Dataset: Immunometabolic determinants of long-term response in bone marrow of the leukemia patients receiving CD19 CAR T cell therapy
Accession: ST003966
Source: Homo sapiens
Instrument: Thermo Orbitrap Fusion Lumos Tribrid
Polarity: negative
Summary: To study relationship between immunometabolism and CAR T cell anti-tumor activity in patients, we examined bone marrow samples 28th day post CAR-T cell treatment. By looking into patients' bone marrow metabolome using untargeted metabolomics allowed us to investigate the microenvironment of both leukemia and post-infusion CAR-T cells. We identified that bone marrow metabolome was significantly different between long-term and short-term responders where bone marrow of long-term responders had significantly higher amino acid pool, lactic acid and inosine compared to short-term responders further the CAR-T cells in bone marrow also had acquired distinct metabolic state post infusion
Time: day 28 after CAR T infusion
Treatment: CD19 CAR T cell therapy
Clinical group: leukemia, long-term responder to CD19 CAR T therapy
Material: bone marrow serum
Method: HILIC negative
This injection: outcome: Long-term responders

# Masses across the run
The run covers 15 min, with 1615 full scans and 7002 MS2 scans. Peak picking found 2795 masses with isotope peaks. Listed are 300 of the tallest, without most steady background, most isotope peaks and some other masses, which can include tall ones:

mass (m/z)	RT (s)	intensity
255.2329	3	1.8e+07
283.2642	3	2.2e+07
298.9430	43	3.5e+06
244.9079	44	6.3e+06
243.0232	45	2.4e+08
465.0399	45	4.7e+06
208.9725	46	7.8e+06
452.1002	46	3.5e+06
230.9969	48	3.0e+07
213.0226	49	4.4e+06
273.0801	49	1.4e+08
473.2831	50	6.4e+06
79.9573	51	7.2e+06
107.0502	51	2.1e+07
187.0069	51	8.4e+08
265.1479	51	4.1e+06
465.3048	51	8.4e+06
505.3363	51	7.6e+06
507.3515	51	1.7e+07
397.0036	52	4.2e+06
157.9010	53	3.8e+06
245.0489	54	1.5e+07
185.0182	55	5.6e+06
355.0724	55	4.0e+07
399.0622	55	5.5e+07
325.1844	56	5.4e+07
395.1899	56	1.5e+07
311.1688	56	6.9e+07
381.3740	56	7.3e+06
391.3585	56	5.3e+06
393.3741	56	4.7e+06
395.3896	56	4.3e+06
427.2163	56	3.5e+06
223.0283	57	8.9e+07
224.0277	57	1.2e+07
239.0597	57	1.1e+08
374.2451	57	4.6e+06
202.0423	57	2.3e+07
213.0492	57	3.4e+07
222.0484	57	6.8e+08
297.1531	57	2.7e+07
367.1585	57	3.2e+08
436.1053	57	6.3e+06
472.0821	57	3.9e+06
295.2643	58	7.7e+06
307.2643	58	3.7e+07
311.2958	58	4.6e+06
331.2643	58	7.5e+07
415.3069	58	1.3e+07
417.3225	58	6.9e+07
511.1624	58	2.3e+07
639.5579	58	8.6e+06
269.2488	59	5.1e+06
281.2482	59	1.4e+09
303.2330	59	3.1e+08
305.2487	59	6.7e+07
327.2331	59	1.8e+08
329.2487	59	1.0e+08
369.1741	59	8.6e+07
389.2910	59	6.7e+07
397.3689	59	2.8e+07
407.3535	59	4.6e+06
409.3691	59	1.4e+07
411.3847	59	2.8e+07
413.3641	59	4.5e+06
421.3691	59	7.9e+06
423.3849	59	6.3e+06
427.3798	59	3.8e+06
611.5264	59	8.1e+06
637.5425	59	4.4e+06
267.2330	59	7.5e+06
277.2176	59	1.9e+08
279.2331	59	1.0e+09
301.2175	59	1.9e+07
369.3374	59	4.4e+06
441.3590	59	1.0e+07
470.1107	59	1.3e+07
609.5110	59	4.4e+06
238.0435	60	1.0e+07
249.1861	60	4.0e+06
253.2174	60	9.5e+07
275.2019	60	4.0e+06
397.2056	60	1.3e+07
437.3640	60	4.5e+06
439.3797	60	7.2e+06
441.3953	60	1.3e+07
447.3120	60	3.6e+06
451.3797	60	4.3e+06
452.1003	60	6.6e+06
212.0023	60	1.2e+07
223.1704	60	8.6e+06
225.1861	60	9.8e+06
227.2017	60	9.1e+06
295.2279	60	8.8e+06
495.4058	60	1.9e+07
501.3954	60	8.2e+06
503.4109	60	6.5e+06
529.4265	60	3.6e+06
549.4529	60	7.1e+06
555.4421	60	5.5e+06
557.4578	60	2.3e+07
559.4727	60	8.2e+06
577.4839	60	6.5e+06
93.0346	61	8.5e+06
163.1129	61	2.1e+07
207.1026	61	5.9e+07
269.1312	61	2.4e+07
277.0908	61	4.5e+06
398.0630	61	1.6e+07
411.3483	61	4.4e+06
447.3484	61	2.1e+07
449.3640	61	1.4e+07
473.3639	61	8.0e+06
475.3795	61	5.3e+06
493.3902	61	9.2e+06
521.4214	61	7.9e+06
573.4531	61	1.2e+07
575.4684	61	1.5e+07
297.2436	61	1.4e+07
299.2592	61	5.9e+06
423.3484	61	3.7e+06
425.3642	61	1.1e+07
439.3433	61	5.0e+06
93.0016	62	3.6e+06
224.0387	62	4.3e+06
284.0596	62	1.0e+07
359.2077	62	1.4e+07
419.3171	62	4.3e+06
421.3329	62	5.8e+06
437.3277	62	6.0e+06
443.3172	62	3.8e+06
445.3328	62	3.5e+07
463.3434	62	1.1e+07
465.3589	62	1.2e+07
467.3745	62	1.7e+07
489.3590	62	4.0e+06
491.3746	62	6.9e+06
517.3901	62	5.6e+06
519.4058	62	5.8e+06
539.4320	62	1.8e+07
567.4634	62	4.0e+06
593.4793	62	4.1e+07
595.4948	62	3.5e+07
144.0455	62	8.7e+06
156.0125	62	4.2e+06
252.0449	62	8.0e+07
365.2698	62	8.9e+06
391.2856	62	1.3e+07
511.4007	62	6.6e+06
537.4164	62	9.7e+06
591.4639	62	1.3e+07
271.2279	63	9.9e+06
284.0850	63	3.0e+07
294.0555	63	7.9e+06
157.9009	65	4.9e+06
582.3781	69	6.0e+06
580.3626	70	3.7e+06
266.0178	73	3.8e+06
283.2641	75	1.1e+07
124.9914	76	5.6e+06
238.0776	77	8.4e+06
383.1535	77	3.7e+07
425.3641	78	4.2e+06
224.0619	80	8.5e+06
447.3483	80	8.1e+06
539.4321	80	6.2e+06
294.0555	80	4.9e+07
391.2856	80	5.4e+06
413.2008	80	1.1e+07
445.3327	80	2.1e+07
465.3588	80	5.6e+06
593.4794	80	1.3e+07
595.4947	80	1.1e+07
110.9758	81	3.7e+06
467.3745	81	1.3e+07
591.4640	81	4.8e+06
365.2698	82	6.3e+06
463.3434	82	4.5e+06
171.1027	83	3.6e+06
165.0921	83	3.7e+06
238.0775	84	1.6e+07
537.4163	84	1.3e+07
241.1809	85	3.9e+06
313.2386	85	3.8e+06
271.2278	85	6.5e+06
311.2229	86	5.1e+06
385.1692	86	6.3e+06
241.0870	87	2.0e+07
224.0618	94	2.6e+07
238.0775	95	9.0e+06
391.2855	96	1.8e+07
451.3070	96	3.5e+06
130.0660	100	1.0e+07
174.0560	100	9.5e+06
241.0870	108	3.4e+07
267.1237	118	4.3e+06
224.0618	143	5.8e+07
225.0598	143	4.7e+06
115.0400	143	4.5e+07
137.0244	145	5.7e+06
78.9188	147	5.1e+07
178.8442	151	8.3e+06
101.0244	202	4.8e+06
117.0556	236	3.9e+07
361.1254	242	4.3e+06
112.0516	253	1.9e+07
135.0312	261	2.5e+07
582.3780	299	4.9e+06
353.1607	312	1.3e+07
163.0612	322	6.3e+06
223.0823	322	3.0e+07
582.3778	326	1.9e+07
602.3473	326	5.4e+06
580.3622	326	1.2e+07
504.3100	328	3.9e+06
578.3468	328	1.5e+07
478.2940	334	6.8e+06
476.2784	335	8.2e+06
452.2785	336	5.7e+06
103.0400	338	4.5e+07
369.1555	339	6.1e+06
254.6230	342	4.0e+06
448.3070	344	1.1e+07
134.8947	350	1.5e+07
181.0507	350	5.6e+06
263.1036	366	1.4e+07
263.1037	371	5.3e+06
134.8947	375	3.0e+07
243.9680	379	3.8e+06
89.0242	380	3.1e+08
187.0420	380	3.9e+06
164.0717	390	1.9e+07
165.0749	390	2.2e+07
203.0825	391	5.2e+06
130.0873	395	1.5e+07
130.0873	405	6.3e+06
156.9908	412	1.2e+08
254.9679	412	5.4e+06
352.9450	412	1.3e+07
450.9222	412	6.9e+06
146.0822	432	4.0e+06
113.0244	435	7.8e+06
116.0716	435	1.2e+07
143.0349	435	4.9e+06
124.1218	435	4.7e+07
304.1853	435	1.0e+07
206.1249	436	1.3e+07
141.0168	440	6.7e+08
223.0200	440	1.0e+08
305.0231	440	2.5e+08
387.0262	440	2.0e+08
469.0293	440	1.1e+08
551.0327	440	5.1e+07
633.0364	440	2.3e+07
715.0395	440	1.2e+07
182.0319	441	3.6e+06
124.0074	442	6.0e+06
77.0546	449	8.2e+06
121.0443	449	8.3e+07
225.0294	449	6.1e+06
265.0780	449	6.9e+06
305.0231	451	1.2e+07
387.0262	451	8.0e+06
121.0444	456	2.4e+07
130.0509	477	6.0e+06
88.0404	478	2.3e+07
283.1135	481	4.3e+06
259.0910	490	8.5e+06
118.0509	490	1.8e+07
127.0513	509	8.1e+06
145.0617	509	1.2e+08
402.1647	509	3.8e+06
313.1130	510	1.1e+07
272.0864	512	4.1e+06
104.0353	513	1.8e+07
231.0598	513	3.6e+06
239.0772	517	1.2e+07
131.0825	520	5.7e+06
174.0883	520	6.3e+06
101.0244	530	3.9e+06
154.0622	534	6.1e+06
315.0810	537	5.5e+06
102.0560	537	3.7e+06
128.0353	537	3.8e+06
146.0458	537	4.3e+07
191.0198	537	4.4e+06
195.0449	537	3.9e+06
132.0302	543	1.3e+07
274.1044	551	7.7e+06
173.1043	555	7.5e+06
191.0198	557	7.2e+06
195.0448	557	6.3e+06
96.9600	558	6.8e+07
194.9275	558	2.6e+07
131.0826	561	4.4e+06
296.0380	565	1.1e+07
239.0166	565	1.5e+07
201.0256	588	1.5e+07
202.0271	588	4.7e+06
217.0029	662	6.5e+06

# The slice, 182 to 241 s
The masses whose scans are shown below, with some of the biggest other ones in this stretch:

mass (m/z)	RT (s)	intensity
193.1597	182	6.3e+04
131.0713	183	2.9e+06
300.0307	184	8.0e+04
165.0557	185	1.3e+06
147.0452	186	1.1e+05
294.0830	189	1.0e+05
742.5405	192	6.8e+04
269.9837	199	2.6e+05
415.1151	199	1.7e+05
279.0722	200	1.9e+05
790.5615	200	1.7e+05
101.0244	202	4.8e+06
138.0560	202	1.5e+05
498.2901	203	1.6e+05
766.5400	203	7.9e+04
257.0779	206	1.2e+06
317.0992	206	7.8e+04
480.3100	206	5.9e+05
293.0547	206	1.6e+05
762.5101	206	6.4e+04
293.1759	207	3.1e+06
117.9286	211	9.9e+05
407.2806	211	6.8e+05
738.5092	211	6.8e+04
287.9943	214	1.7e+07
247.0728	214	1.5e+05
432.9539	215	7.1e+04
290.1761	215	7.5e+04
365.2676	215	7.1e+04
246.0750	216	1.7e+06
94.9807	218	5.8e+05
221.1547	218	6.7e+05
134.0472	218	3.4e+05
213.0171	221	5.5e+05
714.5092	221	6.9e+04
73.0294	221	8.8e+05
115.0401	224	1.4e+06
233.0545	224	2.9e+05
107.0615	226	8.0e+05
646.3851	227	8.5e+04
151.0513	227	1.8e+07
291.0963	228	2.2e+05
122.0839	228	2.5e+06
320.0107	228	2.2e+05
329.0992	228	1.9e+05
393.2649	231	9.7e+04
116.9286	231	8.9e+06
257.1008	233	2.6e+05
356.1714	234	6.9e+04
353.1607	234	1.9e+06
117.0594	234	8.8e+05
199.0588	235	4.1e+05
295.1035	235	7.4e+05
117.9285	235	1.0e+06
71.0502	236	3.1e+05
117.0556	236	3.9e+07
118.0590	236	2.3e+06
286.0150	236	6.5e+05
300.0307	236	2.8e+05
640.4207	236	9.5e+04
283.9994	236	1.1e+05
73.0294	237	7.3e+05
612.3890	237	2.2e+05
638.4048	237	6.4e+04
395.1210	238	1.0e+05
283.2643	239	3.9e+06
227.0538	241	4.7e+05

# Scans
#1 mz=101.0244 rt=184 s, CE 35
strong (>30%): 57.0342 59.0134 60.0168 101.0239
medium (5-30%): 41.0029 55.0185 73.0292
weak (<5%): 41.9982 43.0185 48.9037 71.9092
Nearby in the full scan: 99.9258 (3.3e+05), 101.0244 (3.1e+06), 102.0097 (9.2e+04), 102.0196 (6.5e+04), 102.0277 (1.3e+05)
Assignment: The ion is C4H5O3-. Confidence 1.00.
Peak formulas, by exact mass:
101.0239 precursor
73.0292 C3H5O2- loss of CO
59.0134 C2H3O2- loss of C2H2O
57.0342 C3H5O- loss of CO2
55.0185 C3H3O- loss of CH2O2
41.0029 C2HO- loss of C2H4O2

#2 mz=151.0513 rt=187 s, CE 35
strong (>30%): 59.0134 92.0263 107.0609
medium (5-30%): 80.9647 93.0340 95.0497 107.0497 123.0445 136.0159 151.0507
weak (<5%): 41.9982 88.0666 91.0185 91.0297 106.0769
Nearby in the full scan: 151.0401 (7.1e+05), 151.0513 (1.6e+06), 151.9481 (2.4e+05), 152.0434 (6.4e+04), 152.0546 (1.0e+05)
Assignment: Ion C7H7N2O2-, likely [M-H]- of C7H8N2O2; structure open. Confidence 0.96.
Peak formulas, by exact mass:
151.0507 precursor
107.0609 C6H7N2- loss of CO2
95.0497 C6H7O- loss of CN2O
93.0340 C6H5O- loss of CH2N2O
92.0263 C6H4O-•
91.0297 C5H3N2- loss of C2H4O2
59.0134 C2H3O2- loss of C5H4N2

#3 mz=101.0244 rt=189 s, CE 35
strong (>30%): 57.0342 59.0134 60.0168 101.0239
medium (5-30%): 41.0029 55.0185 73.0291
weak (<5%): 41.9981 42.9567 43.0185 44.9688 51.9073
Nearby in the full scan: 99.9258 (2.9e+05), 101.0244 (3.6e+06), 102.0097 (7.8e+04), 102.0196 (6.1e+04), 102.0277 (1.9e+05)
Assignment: The ion is C4H5O3-. Confidence 1.00.
Peak formulas, by exact mass:
101.0239 precursor
73.0291 C3H5O2- loss of CO
59.0134 C2H3O2- loss of C2H2O
57.0342 C3H5O- loss of CO2
55.0185 C3H3O- loss of CH2O2
43.0185 C2H3O- loss of C2H2O2
41.0029 C2HO- loss of C2H4O2

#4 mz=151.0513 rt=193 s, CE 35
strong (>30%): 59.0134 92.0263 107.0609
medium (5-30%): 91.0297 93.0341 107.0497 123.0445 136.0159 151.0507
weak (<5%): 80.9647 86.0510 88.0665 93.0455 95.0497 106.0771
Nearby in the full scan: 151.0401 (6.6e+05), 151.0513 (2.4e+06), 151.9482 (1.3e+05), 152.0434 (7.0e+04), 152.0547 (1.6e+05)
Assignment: Ion C7H7N2O2-, likely [M-H]- of C7H8N2O2; structure open. Confidence 0.96.
Peak formulas, by exact mass:
151.0507 precursor
107.0609 C6H7N2- loss of CO2
95.0497 C6H7O- loss of CN2O
93.0341 C6H5O- loss of CH2N2O
92.0263 C6H4O-•
91.0297 C5H3N2- loss of C2H4O2
59.0134 C2H3O2- loss of C5H4N2

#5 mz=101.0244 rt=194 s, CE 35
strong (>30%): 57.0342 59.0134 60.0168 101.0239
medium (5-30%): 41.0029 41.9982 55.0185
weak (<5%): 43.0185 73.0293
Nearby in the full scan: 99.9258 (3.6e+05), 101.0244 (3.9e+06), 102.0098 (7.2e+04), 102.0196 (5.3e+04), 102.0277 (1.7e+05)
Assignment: The ion is C4H5O3-. Confidence 1.00.
Peak formulas, by exact mass:
101.0239 precursor
73.0293 C3H5O2- loss of CO
59.0134 C2H3O2- loss of C2H2O
57.0342 C3H5O- loss of CO2
55.0185 C3H3O- loss of CH2O2
43.0185 C2H3O- loss of C2H2O2
41.0029 C2HO- loss of C2H4O2

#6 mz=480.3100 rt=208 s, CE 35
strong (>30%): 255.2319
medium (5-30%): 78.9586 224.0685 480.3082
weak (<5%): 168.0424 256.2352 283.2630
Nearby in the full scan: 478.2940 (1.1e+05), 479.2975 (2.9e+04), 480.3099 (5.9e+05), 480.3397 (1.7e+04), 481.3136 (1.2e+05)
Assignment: Ion C23H47NO7P-, likely [M-H]- of C23H48NO7P; structure open. Confidence 0.99. Class: Glycerophospholipids.
Peak formulas, by exact mass:
480.3082 precursor
283.2630 C18H35O2- loss of C5H12NO5P
255.2319 C16H31O2-
224.0685 C7H15NO5P-
78.9586 O3P-

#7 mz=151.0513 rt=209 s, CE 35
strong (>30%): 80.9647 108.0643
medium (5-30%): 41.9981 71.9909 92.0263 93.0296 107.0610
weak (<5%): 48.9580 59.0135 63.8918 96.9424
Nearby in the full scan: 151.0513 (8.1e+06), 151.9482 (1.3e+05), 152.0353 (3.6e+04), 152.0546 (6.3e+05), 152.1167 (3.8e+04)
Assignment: Ion C7H7N2O2-, likely [M-H]- of C7H8N2O2; structure open. Much of the strong signal is not assigned to this ion.

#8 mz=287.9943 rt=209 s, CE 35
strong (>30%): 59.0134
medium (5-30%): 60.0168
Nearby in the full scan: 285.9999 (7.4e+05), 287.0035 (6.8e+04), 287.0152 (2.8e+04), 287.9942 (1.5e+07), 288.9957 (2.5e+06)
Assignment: Fragments with one fitting formula: 59.0134 C2H3O2-. Tentative formulas, best first: C8H8N3O5P2-, score 0.17. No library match.

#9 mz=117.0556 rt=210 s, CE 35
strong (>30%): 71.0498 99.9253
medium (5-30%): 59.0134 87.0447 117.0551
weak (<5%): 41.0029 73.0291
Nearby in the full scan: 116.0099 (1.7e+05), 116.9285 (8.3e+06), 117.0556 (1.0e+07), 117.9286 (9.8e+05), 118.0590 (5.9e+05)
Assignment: The ion is C5H9O3-.

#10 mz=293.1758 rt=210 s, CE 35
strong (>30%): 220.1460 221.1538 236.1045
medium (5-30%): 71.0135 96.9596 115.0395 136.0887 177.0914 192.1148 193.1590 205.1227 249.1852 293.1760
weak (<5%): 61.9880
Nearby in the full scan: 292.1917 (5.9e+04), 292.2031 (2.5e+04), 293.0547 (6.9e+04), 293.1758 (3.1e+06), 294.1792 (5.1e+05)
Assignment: [M-H]- of C17H26O4; probably CC(C)(C)C1=CC(O)(CCC(=O)O)C=C(C(C)(C)C)C1=O or a near isomer. Confidence 0.83. Class: Prenol lipids.
Ranked candidates for C17H26O4 [M-H]-:
CC(C)(C)C1=CC(O)(CCC(=O)O)C=C(C(C)(C)C)C1=O 0.48
something else 0.52
Peak formulas, by exact mass:
293.1760 precursor
249.1852 C16H25O2- loss of CO2
236.1045 C13H16O4-•
221.1538 C14H21O2- loss of C3H4O2
220.1460 C14H20O2-•
205.1227 C13H17O2- loss of C4H8O2
193.1590 C13H21O- loss of C4H4O3
192.1148 C12H16O2-•
177.0914 C11H13O2- loss of C6H12O2
136.0887 C9H12O-•
115.0395 C5H7O3- loss of C12H18O
71.0135 C3H3O2-

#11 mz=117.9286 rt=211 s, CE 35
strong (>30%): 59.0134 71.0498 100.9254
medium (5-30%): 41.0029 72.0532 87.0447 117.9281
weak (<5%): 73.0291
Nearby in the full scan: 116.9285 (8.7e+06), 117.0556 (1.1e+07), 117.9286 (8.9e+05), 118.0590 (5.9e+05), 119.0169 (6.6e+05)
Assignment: Formula: undetermined. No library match.

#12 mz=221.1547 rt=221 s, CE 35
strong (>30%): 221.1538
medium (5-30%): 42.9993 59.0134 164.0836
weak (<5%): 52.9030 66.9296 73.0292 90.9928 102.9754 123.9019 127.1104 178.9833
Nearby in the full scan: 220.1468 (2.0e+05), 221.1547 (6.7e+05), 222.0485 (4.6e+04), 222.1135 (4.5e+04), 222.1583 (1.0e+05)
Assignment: The ion is C14H21O2-.

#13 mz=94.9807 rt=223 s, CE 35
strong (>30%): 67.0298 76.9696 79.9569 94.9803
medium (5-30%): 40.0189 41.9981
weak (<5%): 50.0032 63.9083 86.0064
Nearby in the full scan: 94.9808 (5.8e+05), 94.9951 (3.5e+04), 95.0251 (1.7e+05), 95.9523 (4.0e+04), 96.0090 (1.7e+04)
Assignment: The ion is CH3O3S-. Possibly formed in the source. Confidence 0.96.
Peak formulas, by exact mass:
94.9803 precursor
76.9696 CHO2S- loss of H2O

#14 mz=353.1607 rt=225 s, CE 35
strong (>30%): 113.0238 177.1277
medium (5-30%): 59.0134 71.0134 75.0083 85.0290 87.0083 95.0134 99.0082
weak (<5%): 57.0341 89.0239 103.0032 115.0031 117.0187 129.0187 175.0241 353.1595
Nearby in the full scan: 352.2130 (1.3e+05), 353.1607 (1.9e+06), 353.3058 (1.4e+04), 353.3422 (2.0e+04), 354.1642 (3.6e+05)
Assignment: Ion C18H25O7-, likely [M-H]- of C18H26O7; structure open. Confidence 0.98. Class: Organooxygen compounds.
Ranked candidates for C18H26O7 [M-H]-:
Propofol .beta.-Glucuronide, CC(C)c1cccc(C(C)C)c1OC1OC(C(=O)O)C(O)C(O)C1O 0.50
CCCCCCc1ccc(OC2OC(C(=O)O)C(O)C(O)C2O)cc1 (in silico) 0.03
something else 0.47
Peak formulas, by exact mass:
353.1595 precursor
177.1277 C12H17O- loss of C6H8O6
175.0241 C6H7O6- loss of C12H18O
117.0187 C4H5O4-
113.0238 C5H5O3-
99.0082 C4H3O3-
95.0134 C5H3O2-
87.0083 C3H3O3-
85.0290 C4H5O2-
75.0083 C2H3O3-
71.0134 C3H3O2-
59.0134 C2H3O2-
57.0341 C3H5O-

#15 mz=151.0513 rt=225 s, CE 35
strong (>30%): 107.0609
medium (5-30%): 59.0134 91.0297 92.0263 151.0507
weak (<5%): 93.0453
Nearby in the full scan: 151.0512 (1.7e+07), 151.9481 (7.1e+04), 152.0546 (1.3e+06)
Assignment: Ion C7H7N2O2-, likely [M-H]- of C7H8N2O2; structure open. Confidence 0.94.
Peak formulas, by exact mass:
151.0507 precursor
107.0609 C6H7N2- loss of CO2
92.0263 C6H4O-•
91.0297 C5H3N2- loss of C2H4O2
59.0134 C2H3O2- loss of C5H4N2

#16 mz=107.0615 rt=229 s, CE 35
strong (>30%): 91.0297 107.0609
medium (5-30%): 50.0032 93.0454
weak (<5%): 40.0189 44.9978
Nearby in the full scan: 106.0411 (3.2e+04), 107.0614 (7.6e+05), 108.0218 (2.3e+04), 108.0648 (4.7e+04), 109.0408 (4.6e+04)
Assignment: This mass peaks at the same time as that of scan 4, which has this ion among its fragments, so it may be a piece formed before the scan. Without that clue: The ion is C6H7N2-. Confidence 1.00.
Peak formulas, by exact mass:
107.0609 precursor
93.0454 C5H5N2- loss of CH2
91.0297 C5H3N2- loss of CH4
50.0032 C3N- loss of C3H7N
40.0189 C2H2N- loss of C4H5N

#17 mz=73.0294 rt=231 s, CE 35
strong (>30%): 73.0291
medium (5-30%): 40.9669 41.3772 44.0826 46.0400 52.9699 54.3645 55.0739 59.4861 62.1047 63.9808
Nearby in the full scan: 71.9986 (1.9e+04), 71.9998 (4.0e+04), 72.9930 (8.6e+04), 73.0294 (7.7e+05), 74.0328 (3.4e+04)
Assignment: Ion formula probably C3H5O2-.

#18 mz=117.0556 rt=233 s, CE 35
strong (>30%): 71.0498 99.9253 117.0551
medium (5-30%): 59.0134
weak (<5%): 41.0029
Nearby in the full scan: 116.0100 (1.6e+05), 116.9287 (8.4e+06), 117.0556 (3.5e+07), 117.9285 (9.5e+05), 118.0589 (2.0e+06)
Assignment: The ion is C5H9O3-. Confidence 0.99.
Peak formulas, by exact mass:
117.0551 precursor
71.0498 C4H7O- loss of CH2O2
59.0134 C2H3O2- loss of C3H6O

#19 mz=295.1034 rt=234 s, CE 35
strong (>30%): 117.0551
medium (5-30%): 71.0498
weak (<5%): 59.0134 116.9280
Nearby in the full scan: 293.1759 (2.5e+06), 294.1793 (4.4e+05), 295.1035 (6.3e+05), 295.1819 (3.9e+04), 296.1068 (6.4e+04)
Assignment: The ion is C11H19O9-. Confidence 0.96.
Peak formulas, by exact mass:
117.0551 C5H9O3- loss of C6H10O6
71.0498 C4H7O-

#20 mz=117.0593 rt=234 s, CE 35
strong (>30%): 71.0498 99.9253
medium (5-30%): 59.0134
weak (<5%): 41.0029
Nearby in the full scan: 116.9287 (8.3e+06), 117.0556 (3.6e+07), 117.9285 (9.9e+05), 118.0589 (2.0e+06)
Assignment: Formula: undetermined. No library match. The spectrum may be mixed.

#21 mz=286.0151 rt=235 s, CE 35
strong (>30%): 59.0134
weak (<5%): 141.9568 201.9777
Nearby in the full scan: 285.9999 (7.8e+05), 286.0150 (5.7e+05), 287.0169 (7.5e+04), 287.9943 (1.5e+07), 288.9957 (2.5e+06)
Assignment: Likely inorganic or metal-containing ion. Confidence 0.65. The spectrum may be mixed.

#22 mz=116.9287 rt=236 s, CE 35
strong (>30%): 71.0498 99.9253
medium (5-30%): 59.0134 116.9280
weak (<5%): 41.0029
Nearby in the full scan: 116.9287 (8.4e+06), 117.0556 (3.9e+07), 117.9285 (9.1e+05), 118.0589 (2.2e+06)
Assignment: Formula: undetermined. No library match. The spectrum may be mixed.

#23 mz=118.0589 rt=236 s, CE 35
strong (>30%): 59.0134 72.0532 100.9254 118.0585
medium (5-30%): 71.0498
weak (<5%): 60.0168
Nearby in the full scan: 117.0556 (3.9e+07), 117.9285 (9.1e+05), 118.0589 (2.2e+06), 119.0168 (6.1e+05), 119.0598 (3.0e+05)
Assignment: The ion is C5H9O3-. What was isolated is the M+1 isotope of that ion.

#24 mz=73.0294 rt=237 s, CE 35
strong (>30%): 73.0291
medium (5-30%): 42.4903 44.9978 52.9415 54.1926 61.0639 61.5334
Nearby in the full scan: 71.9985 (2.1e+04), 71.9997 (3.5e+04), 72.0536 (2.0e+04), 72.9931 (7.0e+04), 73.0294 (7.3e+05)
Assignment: The ion is C3H5O2-.

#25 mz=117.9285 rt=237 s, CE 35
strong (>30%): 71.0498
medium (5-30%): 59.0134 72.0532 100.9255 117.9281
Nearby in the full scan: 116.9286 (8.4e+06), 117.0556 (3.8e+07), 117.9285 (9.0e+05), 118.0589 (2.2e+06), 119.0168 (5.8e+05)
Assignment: Formula: undetermined. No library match. The spectrum may be mixed.

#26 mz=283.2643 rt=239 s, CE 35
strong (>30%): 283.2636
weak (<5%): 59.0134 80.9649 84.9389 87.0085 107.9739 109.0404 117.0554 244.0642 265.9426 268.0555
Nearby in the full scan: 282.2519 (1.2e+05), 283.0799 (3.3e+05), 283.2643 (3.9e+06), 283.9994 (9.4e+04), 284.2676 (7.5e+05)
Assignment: The ion is C18H35O2-.

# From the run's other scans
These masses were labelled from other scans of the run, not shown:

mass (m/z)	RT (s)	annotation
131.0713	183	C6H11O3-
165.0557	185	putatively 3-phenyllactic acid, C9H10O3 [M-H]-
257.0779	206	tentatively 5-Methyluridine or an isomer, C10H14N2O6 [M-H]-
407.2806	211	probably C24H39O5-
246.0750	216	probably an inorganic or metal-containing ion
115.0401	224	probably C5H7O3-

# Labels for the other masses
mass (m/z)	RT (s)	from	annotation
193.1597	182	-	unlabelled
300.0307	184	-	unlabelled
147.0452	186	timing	probably [M-H-H2O]- of the molecule that gives 165.0557 (putatively 3-phenyllactic acid)
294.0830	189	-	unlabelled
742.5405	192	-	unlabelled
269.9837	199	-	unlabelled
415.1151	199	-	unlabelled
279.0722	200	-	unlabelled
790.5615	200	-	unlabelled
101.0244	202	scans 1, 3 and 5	C4H5O3-
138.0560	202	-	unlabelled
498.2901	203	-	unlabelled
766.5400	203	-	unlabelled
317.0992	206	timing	probably [M+CH3COO]- of the molecule that gives 257.0779 (tentatively 5-Methyluridine or an isomer)
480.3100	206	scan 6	probably C23H48NO7P [M-H]-
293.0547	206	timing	probably [M+Cl]- of the molecule that gives 257.0779 (tentatively 5-Methyluridine or an isomer)
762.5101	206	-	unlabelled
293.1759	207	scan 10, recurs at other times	likely CC(C)(C)C1=CC(O)(CCC(=O)O)C=C(C(C)(C)C)C1=O or an isomer, C17H26O4 [M-H]-, usually a lab contaminant (perhaps background, or a peak's tail)
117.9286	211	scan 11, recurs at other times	unlabelled (perhaps background, or a peak's tail)
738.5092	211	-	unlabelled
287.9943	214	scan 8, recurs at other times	unlabelled (perhaps background, or a peak's tail)
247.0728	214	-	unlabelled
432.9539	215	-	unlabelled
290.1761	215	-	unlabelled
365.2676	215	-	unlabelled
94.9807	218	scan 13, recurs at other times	probably CH3O3S- (perhaps background, or a peak's tail)
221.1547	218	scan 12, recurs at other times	probably C14H21O2- (perhaps background, or a peak's tail)
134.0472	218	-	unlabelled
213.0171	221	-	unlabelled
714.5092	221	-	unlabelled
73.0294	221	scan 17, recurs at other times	tentatively C3H5O2- (perhaps background, or a peak's tail)
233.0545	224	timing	probably [M-H+CH3COONa]- of the molecule that gives 151.0513 (C7H8N2O2)
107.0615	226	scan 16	C6H7N2-
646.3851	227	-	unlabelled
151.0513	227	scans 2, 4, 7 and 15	probably C7H8N2O2 [M-H]-
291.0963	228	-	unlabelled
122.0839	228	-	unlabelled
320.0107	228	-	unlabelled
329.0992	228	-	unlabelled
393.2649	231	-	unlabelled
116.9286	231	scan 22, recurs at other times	unlabelled (perhaps background, or a peak's tail)
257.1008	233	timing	probably [2M+Na-2H]- of the molecule that gives 117.0556 (C5H10O3)
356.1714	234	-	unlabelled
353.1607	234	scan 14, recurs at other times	probably C18H26O7 [M-H]- (perhaps background, or a peak's tail)
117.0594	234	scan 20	unlabelled
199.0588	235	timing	probably [M-H+CH3COONa]- of the molecule that gives 117.0556 (C5H10O3)
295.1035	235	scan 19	C11H19O9-
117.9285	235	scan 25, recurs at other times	unlabelled (perhaps background, or a peak's tail)
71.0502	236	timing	probably an in-source fragment of the molecule that gives 295.1035 (C11H19O9-)
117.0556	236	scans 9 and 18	probably C5H9O3-, which with 199.0588 and 257.1008 fits [M-H]- of C5H10O3
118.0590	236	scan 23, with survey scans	probably an isotope peak of 117.0556
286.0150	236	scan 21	probably an inorganic or metal-containing ion
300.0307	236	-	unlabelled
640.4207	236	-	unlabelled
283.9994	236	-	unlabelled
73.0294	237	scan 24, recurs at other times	probably C3H5O2- (perhaps background, or a peak's tail)
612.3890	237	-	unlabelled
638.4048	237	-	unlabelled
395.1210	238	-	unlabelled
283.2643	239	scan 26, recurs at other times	probably C18H35O2- (perhaps background, or a peak's tail)
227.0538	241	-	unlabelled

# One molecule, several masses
- At 185 s, 2 masses probably come from one molecule, putatively 3-phenyllactic acid (C9H10O3): 165.0557 [M-H]- and 147.0452 [M-H-H2O]-.
- At 206 s, 3 masses probably come from one molecule, tentatively 5-Methyluridine or an isomer (C10H14N2O6): 257.0779 [M-H]-, 317.0992 [M+CH3COO]- and 293.0547 [M+Cl]-.
- At 227 s, 2 masses probably come from one molecule, C7H8N2O2: 151.0513 [M-H]- and 233.0545 [M-H+CH3COONa]-.
- At 236 s, 3 masses probably come from one molecule, C5H10O3: 117.0556 [M-H]-, 199.0588 [M-H+CH3COONa]- and 257.1008 [2M+Na-2H]-.